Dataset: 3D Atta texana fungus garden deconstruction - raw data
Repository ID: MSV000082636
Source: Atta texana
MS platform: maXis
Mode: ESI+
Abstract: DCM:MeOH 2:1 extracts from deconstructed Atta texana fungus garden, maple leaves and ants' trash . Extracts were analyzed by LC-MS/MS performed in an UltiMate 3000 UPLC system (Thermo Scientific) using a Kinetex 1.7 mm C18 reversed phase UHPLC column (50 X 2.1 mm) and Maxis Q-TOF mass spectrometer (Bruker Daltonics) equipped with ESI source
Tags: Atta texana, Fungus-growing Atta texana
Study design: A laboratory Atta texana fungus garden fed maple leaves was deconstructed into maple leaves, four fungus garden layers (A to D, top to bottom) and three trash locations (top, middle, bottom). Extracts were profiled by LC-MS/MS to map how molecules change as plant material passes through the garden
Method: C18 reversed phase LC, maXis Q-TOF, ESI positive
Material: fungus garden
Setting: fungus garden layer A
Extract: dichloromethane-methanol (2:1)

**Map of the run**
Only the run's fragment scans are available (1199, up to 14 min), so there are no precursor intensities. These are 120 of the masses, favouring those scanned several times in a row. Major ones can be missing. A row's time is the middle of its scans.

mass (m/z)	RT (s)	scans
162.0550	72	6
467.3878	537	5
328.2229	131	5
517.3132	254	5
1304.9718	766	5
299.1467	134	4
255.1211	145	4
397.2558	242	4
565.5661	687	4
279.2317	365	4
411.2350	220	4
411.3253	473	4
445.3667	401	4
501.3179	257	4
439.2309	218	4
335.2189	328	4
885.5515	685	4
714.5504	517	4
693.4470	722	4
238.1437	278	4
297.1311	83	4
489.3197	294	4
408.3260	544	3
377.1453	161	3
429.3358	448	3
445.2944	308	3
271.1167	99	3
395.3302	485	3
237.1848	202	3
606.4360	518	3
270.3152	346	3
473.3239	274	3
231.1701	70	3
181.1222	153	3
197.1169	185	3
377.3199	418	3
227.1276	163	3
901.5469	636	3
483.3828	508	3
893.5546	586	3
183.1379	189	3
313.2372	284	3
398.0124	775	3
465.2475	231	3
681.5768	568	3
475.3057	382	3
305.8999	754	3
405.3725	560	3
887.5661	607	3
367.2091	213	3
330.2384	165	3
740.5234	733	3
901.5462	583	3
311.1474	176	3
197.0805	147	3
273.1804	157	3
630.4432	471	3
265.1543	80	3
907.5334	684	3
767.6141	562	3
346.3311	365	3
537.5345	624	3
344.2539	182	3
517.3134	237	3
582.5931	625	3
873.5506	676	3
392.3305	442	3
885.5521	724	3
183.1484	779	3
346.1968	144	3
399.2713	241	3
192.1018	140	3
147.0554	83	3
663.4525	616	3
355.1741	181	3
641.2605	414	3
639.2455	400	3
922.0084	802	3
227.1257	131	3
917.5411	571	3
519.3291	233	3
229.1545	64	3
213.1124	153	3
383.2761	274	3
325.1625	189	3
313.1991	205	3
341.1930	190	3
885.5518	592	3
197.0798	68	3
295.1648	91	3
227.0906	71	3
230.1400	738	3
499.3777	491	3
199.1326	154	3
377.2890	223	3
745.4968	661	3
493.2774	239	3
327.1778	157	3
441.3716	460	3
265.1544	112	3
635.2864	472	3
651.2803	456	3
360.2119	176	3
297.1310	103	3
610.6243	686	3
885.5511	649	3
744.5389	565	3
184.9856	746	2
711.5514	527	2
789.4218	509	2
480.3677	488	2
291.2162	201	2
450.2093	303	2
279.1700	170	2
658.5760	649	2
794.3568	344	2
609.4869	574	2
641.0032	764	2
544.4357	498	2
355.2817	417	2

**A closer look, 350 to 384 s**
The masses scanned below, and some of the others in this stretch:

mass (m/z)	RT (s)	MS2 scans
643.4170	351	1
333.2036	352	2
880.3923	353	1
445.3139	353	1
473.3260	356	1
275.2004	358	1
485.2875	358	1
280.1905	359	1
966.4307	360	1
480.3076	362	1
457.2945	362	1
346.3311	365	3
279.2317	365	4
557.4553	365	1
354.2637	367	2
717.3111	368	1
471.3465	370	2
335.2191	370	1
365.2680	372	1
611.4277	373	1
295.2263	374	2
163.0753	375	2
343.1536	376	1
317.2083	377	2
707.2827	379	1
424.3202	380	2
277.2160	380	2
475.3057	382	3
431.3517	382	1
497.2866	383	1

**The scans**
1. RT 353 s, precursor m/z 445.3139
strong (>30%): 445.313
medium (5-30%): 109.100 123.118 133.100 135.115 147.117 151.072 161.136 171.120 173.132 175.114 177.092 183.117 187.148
Small ions: 173.132 C13H17+, 147.117 C11H15+, 123.118 C9H15+.

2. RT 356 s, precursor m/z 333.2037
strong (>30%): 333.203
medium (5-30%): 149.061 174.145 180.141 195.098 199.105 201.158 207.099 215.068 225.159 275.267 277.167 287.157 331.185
Ion formula C18H30NaO4+; adduct and structure open. This ion alone may not settle the call.

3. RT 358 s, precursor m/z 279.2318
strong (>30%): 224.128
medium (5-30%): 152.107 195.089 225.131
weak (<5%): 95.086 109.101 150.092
Tentative composition C18H31O2+. Much of the strong signal is not assigned to this ion.

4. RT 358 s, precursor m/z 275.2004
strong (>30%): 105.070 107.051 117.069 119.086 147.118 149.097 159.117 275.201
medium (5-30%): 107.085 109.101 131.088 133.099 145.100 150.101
Tentative composition C18H27O2+. This scan alone may not settle the call. (p = 0.89).
Annotated peaks: 275.201 precursor | 159.117 C12H15+ | 149.097 C10H13O+ | 147.118 C11H15+ | 119.086 C9H11+ | 109.101 C8H13+ | 107.085 C8H11+ | 105.070 C8H9+

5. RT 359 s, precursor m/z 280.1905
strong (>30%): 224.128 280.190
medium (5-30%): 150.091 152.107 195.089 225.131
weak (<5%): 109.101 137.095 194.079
C16H26NO3+; most likely C16H25NO3 as [M+H]+. No structure assigned. (p = 0.97).
Annotated peaks: 280.190 precursor | 224.128 C12H18NO3+ (loss of C4H8) | 195.089 C10H13NO3+• | 152.107 C9H14NO+ | 150.091 C9H12NO+

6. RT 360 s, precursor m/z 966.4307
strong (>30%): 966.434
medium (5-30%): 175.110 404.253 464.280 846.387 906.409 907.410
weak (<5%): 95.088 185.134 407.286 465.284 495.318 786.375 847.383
Precursor loses C2H4O2 to 906.409.

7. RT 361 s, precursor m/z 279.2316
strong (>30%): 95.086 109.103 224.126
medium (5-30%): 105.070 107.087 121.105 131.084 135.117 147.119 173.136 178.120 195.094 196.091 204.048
Ion formula C18H31O2+; adduct and structure open. Much of the strong signal is not assigned to this ion.

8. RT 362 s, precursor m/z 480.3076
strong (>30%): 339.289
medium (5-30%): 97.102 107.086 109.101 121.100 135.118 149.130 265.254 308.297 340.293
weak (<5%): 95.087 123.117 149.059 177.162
Level 3: LPE 18:1 | C23H46NO7P | [M+H]+.
Annotated peaks: 339.289 C21H39O3+ | 265.254 C18H33O+ | 123.117 C9H15+ | 109.101 C8H13+ | 107.086 C8H11+ | 97.102 C7H13+

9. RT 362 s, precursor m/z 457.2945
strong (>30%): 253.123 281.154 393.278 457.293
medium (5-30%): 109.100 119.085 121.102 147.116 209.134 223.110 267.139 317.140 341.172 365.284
Tentative composition C28H41O5+. (p = 0.79).
Annotated peaks: 457.293 precursor | 393.278 C27H37O2+ (loss of CH2O2 + H2O) | 365.284 C26H37O+ (loss of C2H4O4) | 317.140 C18H21O5+ | 281.154 C19H21O2+ | 267.139 C18H19O2+ | 253.123 C17H17O2+ | 147.116 C11H15+ | 119.085 C9H11+ | 109.100 C8H13+

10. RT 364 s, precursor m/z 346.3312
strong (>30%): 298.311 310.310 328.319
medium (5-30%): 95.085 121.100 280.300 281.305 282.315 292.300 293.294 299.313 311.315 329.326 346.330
C20H44NO3+; most likely C20H43NO3 as [M+H]+. No structure assigned. (p = 0.98).
Annotated peaks: 346.330 precursor | 328.319 C20H42NO2+ (loss of H2O) | 310.310 C20H40NO+ (loss of 2 H2O) | 298.311 C19H40NO+ (loss of CH4O2) | 292.300 C20H38N+ (loss of 3 H2O) | 282.315 C19H40N+ (loss of CH2O2 + H2O) | 280.300 C19H38N+ | 95.085 C7H11+

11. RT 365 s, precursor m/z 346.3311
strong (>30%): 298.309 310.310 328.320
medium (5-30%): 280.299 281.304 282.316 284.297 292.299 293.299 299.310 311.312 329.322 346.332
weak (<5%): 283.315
C20H44NO3+; most likely C20H43NO3 as [M+H]+. No structure assigned. (p = 0.99).
Annotated peaks: 346.332 precursor | 328.320 C20H42NO2+ (loss of H2O) | 310.310 C20H40NO+ (loss of 2 H2O) | 298.309 C19H40NO+ (loss of CH4O2) | 292.299 C20H38N+ (loss of 3 H2O) | 282.316 C19H40N+ (loss of CH2O2 + H2O) | 280.299 C19H38N+

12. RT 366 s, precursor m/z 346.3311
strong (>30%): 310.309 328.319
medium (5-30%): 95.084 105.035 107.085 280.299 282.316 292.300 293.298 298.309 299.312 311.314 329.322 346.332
C20H44NO3+; most likely C20H43NO3 as [M+H]+. No structure assigned. (p = 0.98).
Annotated peaks: 346.332 precursor | 310.309 C20H40NO+ (loss of 2 H2O) | 298.309 C19H40NO+ (loss of CH4O2) | 292.300 C20H38N+ (loss of 3 H2O) | 282.316 C19H40N+ (loss of CH2O2 + H2O) | 280.299 C19H38N+ | 107.085 C8H11+

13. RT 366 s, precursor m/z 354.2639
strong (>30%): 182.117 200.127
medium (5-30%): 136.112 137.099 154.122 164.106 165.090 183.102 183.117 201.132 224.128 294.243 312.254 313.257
Ion formula C20H36NO4+; adduct and structure open. (p = 1.00).
Annotated peaks: 312.254 C18H34NO3+ (loss of C2H2O) | 294.243 C18H32NO2+ (loss of C2H4O2) | 224.128 C12H18NO3+ | 200.127 C10H18NO3+ | 183.117 C14H15+ | 183.102 C10H15O3+ | 182.117 C10H16NO2+ | 164.106 C10H14NO+ | 154.122 C9H16NO+ | 136.112 C9H14N+

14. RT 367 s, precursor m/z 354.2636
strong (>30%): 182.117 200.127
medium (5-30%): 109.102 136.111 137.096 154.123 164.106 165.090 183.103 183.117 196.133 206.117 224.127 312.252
Ion formula C20H36NO4+; adduct and structure open. (p = 1.00).
Annotated peaks: 312.252 C18H34NO3+ (loss of C2H2O) | 224.127 C12H18NO3+ | 200.127 C10H18NO3+ | 196.133 C11H18NO2+ | 182.117 C10H16NO2+ | 165.090 C10H13O2+ | 164.106 C10H14NO+ | 154.123 C9H16NO+ | 137.096 C9H13O+ | 136.111 C9H14N+ | 109.102 C8H13+

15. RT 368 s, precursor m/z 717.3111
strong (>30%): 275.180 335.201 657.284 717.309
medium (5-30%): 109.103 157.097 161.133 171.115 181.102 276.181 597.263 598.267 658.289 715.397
Tentative composition C35H50NaO14+. This scan alone may not settle the call. (p = 0.87).
Annotated peaks: 717.309 precursor | 657.284 C33H46NaO12+ (loss of C2H4O2) | 335.201 C23H27O2+ | 275.180 C21H23+ | 181.102 C14H13+ | 161.133 C12H17+

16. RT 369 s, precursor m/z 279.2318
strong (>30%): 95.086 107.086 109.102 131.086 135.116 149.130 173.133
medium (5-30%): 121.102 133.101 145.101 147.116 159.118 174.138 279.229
A weak lead: FA 18:3, C18H30O2, [M+H]+. (p = 0.53).
Annotated peaks: 279.229 precursor | 135.116 C10H15+ | 131.086 C10H11+ | 109.102 C8H13+ | 107.086 C8H11+ | 95.086 C7H11+

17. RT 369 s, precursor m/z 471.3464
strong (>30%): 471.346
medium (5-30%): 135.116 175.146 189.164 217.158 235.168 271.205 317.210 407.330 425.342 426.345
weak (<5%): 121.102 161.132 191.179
Level 3: C30H46O4 | [M+H]+ | enoxolone or isomer | CC1(C(=O)O)CCC2(C)CCC3(C)C(=CC(=O)C4C5(C)CCC(O)C(C)(C)C5CCC43C)C2C1 Ambiguous: CC1(C(=O)O)CCC2(C)CCC3(C)C(=C2C1)CC(=O)C1C2(C)CCC(O)C(C)(C)C2CCC13C fits too. Class: Lipids and lipid-like molecules / Prenol lipids.
Annotated peaks: 471.346 precursor | 425.342 C29H45O2+ (loss of CH2O2) | 407.330 C29H43O+ (loss of CH2O2 + H2O) | 317.210 C20H29O3+ | 271.205 C19H27O+ | 235.168 C15H23O2+ | 217.158 C15H21O+ | 191.179 C14H23+ | 189.164 C14H21+ | 161.132 C12H17+ | 135.116 C10H15+

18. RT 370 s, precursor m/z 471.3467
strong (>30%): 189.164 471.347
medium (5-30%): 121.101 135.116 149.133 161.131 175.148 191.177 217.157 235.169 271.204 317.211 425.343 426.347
Likely enoxolone, CC1(C(=O)O)CCC2(C)CCC3(C)C(=CC(=O)C4C5(C)CCC(O)C(C)(C)C5CCC43C)C2C1 (C30H46O4, [M+H]+). (p = 0.84). Class: Prenol lipids.
Annotated peaks: 471.347 precursor | 426.347 C29H46O2+• | 425.343 C29H45O2+ (loss of CH2O2) | 317.211 C20H29O3+ | 235.169 C15H23O2+ | 189.164 C14H21+ | 175.148 C13H19+ | 161.131 C12H17+ | 149.133 C11H17+ | 135.116 C10H15+
Chance of each structure for C30H46O4 [M+H]+: 0.84 enoxolone, CC1(C(=O)O)CCC2(C)CCC3(C)C(=CC(=O)C4C5(C)CCC(O)C(C)(C)C5CCC43C)C2C1 | 0.16 not listed

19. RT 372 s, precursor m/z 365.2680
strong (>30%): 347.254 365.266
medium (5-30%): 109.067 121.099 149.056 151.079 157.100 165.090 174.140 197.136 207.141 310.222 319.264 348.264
Ion formula C22H37O4+; adduct and structure open.

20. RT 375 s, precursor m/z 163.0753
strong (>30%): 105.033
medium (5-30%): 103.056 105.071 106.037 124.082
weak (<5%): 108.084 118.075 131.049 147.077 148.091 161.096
C10H11O2+; most likely C10H10O2 as [M+H]+. No structure assigned. This scan alone may not settle the call. (p = 0.91).
Annotated peaks: 105.033 C7H5O+ (loss of C3H6O)
Chance of each structure for C10H10O2 [M+H]+: 0.39 Benzoylacetone, CC(=O)CC(=O)c1ccccc1 | 0.15 2,5-dimethoxybicyclo[4.2.0]octa-1,3,5,7-tetraene, COc1ccc(OC)c2c1C=C2 | 0.08 [6-(2-methoxyethenyl)cyclohexa-2,4-dien-1-ylidene]methanone, COC=CC1C=CC=CC1=C=O | 0.04 Allyl benzoate, C=CCOC(=O)c1ccccc1 | 0.34 not listed

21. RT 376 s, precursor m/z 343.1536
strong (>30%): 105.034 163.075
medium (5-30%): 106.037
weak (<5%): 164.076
Tentatively Di(propylene glycol) dibenzoate, CC(COCC(C)OC(=O)c1ccccc1)OC(=O)c1ccccc1 (C20H22O5, [M+H]+). (p = 0.57). Class: Benzene and substituted derivatives. This scan alone may not settle the call.
Annotated peaks: 163.075 C10H11O2+ | 105.034 C7H5O+
Chance of each structure for C20H22O5 [M+H]+: 0.57 Di(propylene glycol) dibenzoate, CC(COCC(C)OC(=O)c1ccccc1)OC(=O)c1ccccc1 | 0.13 2-(2-benzoyloxypropoxy)propyl benzoate, CC(COC(=O)c1ccccc1)OCC(C)OC(=O)c1ccccc1 | 0.10 3-(3-benzoyloxypropoxy)propyl benzoate, O=C(OCCCOCCCOC(=O)c1ccccc1)c1ccccc1 | 0.05 2-(1-benzoyloxypropan-2-yloxy)propyl benzoate, CC(COC(=O)c1ccccc1)OC(C)COC(=O)c1ccccc1 | 0.15 not listed

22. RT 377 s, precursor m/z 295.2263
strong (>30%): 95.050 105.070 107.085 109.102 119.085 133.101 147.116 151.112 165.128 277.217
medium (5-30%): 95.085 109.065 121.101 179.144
A weak lead: FA 18:3;O, C18H30O3, [M+H]+. (p = 0.68).
Annotated peaks: 277.217 C18H29O2+ (loss of H2O) | 179.144 C12H19O+ | 165.128 C11H17O+ | 151.112 C10H15O+ | 147.116 C11H15+ | 119.085 C9H11+ | 109.102 C8H13+ | 109.065 C7H9O+ | 107.085 C8H11+ | 105.070 C8H9+ | 95.085 C7H11+

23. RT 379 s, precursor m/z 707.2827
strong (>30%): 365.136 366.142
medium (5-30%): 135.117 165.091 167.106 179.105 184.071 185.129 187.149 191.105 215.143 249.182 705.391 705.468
Elutes with scan 21, and together they fit one molecule, C20H22O5, as [M+H]+ there and [2M+Na]+ here. That would make the ion C40H44NaO10+.
Annotated peaks: 365.136 C20H22NaO5+ | 249.182 C14H26NaO2+ | 215.143 C15H19O+ | 167.106 C10H15O2+ | 165.091 C10H13O2+ | 135.117 C10H15+

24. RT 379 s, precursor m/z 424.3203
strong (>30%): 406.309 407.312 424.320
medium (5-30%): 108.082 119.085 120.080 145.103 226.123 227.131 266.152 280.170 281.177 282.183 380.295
Tentative composition C28H42NO2+. This scan alone may not settle the call. (p = 0.86).
Annotated peaks: 424.320 precursor | 406.309 C28H40NO+ (loss of H2O) | 380.295 C26H38NO+ (loss of C2H4O) | 281.177 C19H23NO+• | 280.170 C19H22NO+ | 227.131 C15H17NO+• | 226.123 C15H16NO+ | 120.080 C8H10N+ | 119.085 C9H11+

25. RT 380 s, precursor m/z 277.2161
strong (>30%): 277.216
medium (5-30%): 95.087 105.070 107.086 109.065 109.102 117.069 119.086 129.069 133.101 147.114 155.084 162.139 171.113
Ion formula C18H29O2+; adduct and structure open.

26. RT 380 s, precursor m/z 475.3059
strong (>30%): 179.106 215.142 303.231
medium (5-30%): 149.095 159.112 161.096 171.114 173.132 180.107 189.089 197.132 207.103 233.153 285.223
C28H43O6+; most likely C28H42O6 as [M+H]+. No structure assigned. This scan alone may not settle the call. (p = 0.79).
Annotated peaks: 303.231 C20H31O2+ | 233.153 C15H21O2+ | 215.142 C15H19O+ | 197.132 C15H17+ | 179.106 C11H15O2+ | 173.132 C13H17+ | 161.096 C11H13O+ | 149.095 C10H13O+
Chance of each structure for C28H42O6 [M+H]+: 0.38 Ambruticin, CCC1OC(C(C)=CC(C)C=CC2C(C)C2C=CC2OC(CC(=O)O)CC(O)C2O)CC=C1C | 0.62 not listed

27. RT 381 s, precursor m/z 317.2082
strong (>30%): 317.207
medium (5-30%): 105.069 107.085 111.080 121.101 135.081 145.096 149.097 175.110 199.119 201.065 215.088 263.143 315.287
Comes out with scan 22, and the two masses fit one molecule, C18H30O3, as [M+H]+ there and [M+Na]+ here. So this ion is probably C18H30NaO3+.

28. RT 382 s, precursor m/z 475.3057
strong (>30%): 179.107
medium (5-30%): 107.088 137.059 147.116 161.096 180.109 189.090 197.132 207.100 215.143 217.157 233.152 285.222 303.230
Tentative composition C28H43O6+. (p = 0.80).
Annotated peaks: 303.230 C20H31O2+ | 285.222 C20H29O+ | 233.152 C15H21O2+ | 215.143 C15H19O+ | 197.132 C15H17+ | 179.107 C11H15O2+ | 161.096 C11H13O+ | 147.116 C11H15+ | 137.059 C8H9O2+

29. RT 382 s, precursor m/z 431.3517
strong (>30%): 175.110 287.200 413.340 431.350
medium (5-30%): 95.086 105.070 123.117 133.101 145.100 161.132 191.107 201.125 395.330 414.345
Ion formula C28H47O3+; adduct and structure open. (p = 0.98).
Annotated peaks: 431.350 precursor | 413.340 C28H45O2+ (loss of H2O) | 395.330 C28H43O+ (loss of 2 H2O) | 287.200 C19H27O2+ | 191.107 C12H15O2+ | 161.132 C12H17+ | 123.117 C9H15+ | 105.070 C8H9+ | 95.086 C7H11+

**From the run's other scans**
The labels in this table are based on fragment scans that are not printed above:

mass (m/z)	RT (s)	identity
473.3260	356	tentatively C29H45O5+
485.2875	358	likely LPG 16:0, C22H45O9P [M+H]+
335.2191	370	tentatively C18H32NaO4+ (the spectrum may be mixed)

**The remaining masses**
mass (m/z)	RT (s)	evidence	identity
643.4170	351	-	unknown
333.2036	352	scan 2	probably C18H30NaO4+
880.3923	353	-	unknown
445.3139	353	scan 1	unknown
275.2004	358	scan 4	tentatively C18H27O2+
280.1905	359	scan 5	probably C16H25NO3 [M+H]+
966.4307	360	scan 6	unknown
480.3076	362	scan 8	LPE 18:1, C23H46NO7P [M+H]+
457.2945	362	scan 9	tentatively C28H41O5+
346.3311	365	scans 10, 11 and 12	probably C20H43NO3 [M+H]+
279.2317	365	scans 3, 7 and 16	tentatively FA 18:3, C18H30O2 [M+H]+
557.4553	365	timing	probably [2M+H]+ of the molecule that gives 279.2317 (tentatively FA 18:3)
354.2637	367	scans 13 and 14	C20H36NO4+
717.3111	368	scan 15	tentatively C35H50NaO14+
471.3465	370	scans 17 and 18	likely enoxolone, C30H46O4 [M+H]+
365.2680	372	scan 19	probably C22H37O4+
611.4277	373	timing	probably [2M+Na]+ of the molecule that gives 295.2263 (tentatively FA 18:3;O)
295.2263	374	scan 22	tentatively FA 18:3;O, C18H30O3 [M+H]+
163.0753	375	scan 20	probably C10H10O2 [M+H]+
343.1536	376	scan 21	tentatively Di(propylene glycol) dibenzoate, C20H22O5 [M+H]+, usually a lab contaminant
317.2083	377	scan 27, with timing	probably [M+Na]+ of the molecule that gives 295.2263 (tentatively FA 18:3;O)
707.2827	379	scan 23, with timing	probably [2M+Na]+ of the molecule that gives 343.1536 (tentatively Di(propylene glycol) dibenzoate), usually a lab contaminant
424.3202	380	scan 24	tentatively C28H42NO2+
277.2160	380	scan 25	probably C18H29O2+
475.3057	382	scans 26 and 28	probably C28H42O6 [M+H]+
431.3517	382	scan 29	C28H47O3+
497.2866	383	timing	probably [M+Na]+ of the molecule that gives 475.3057 (C28H42O6)

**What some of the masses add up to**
- At 365 s, 2 masses probably come from one molecule, tentatively FA 18:3 (C18H30O2): 279.2317 [M+H]+ and 557.4553 [2M+H]+.
- At 374 s, 3 masses probably come from one molecule, tentatively FA 18:3;O (C18H30O3): 295.2263 [M+H]+, 317.2083 [M+Na]+ and 611.4277 [2M+Na]+.
- At 376 s, 2 masses probably come from one molecule, tentatively Di(propylene glycol) dibenzoate (C20H22O5), usually a lab contaminant: 343.1536 [M+H]+ and 707.2827 [2M+Na]+.
- At 382 s, 2 masses probably come from one molecule, C28H42O6: 475.3057 [M+H]+ and 497.2866 [M+Na]+.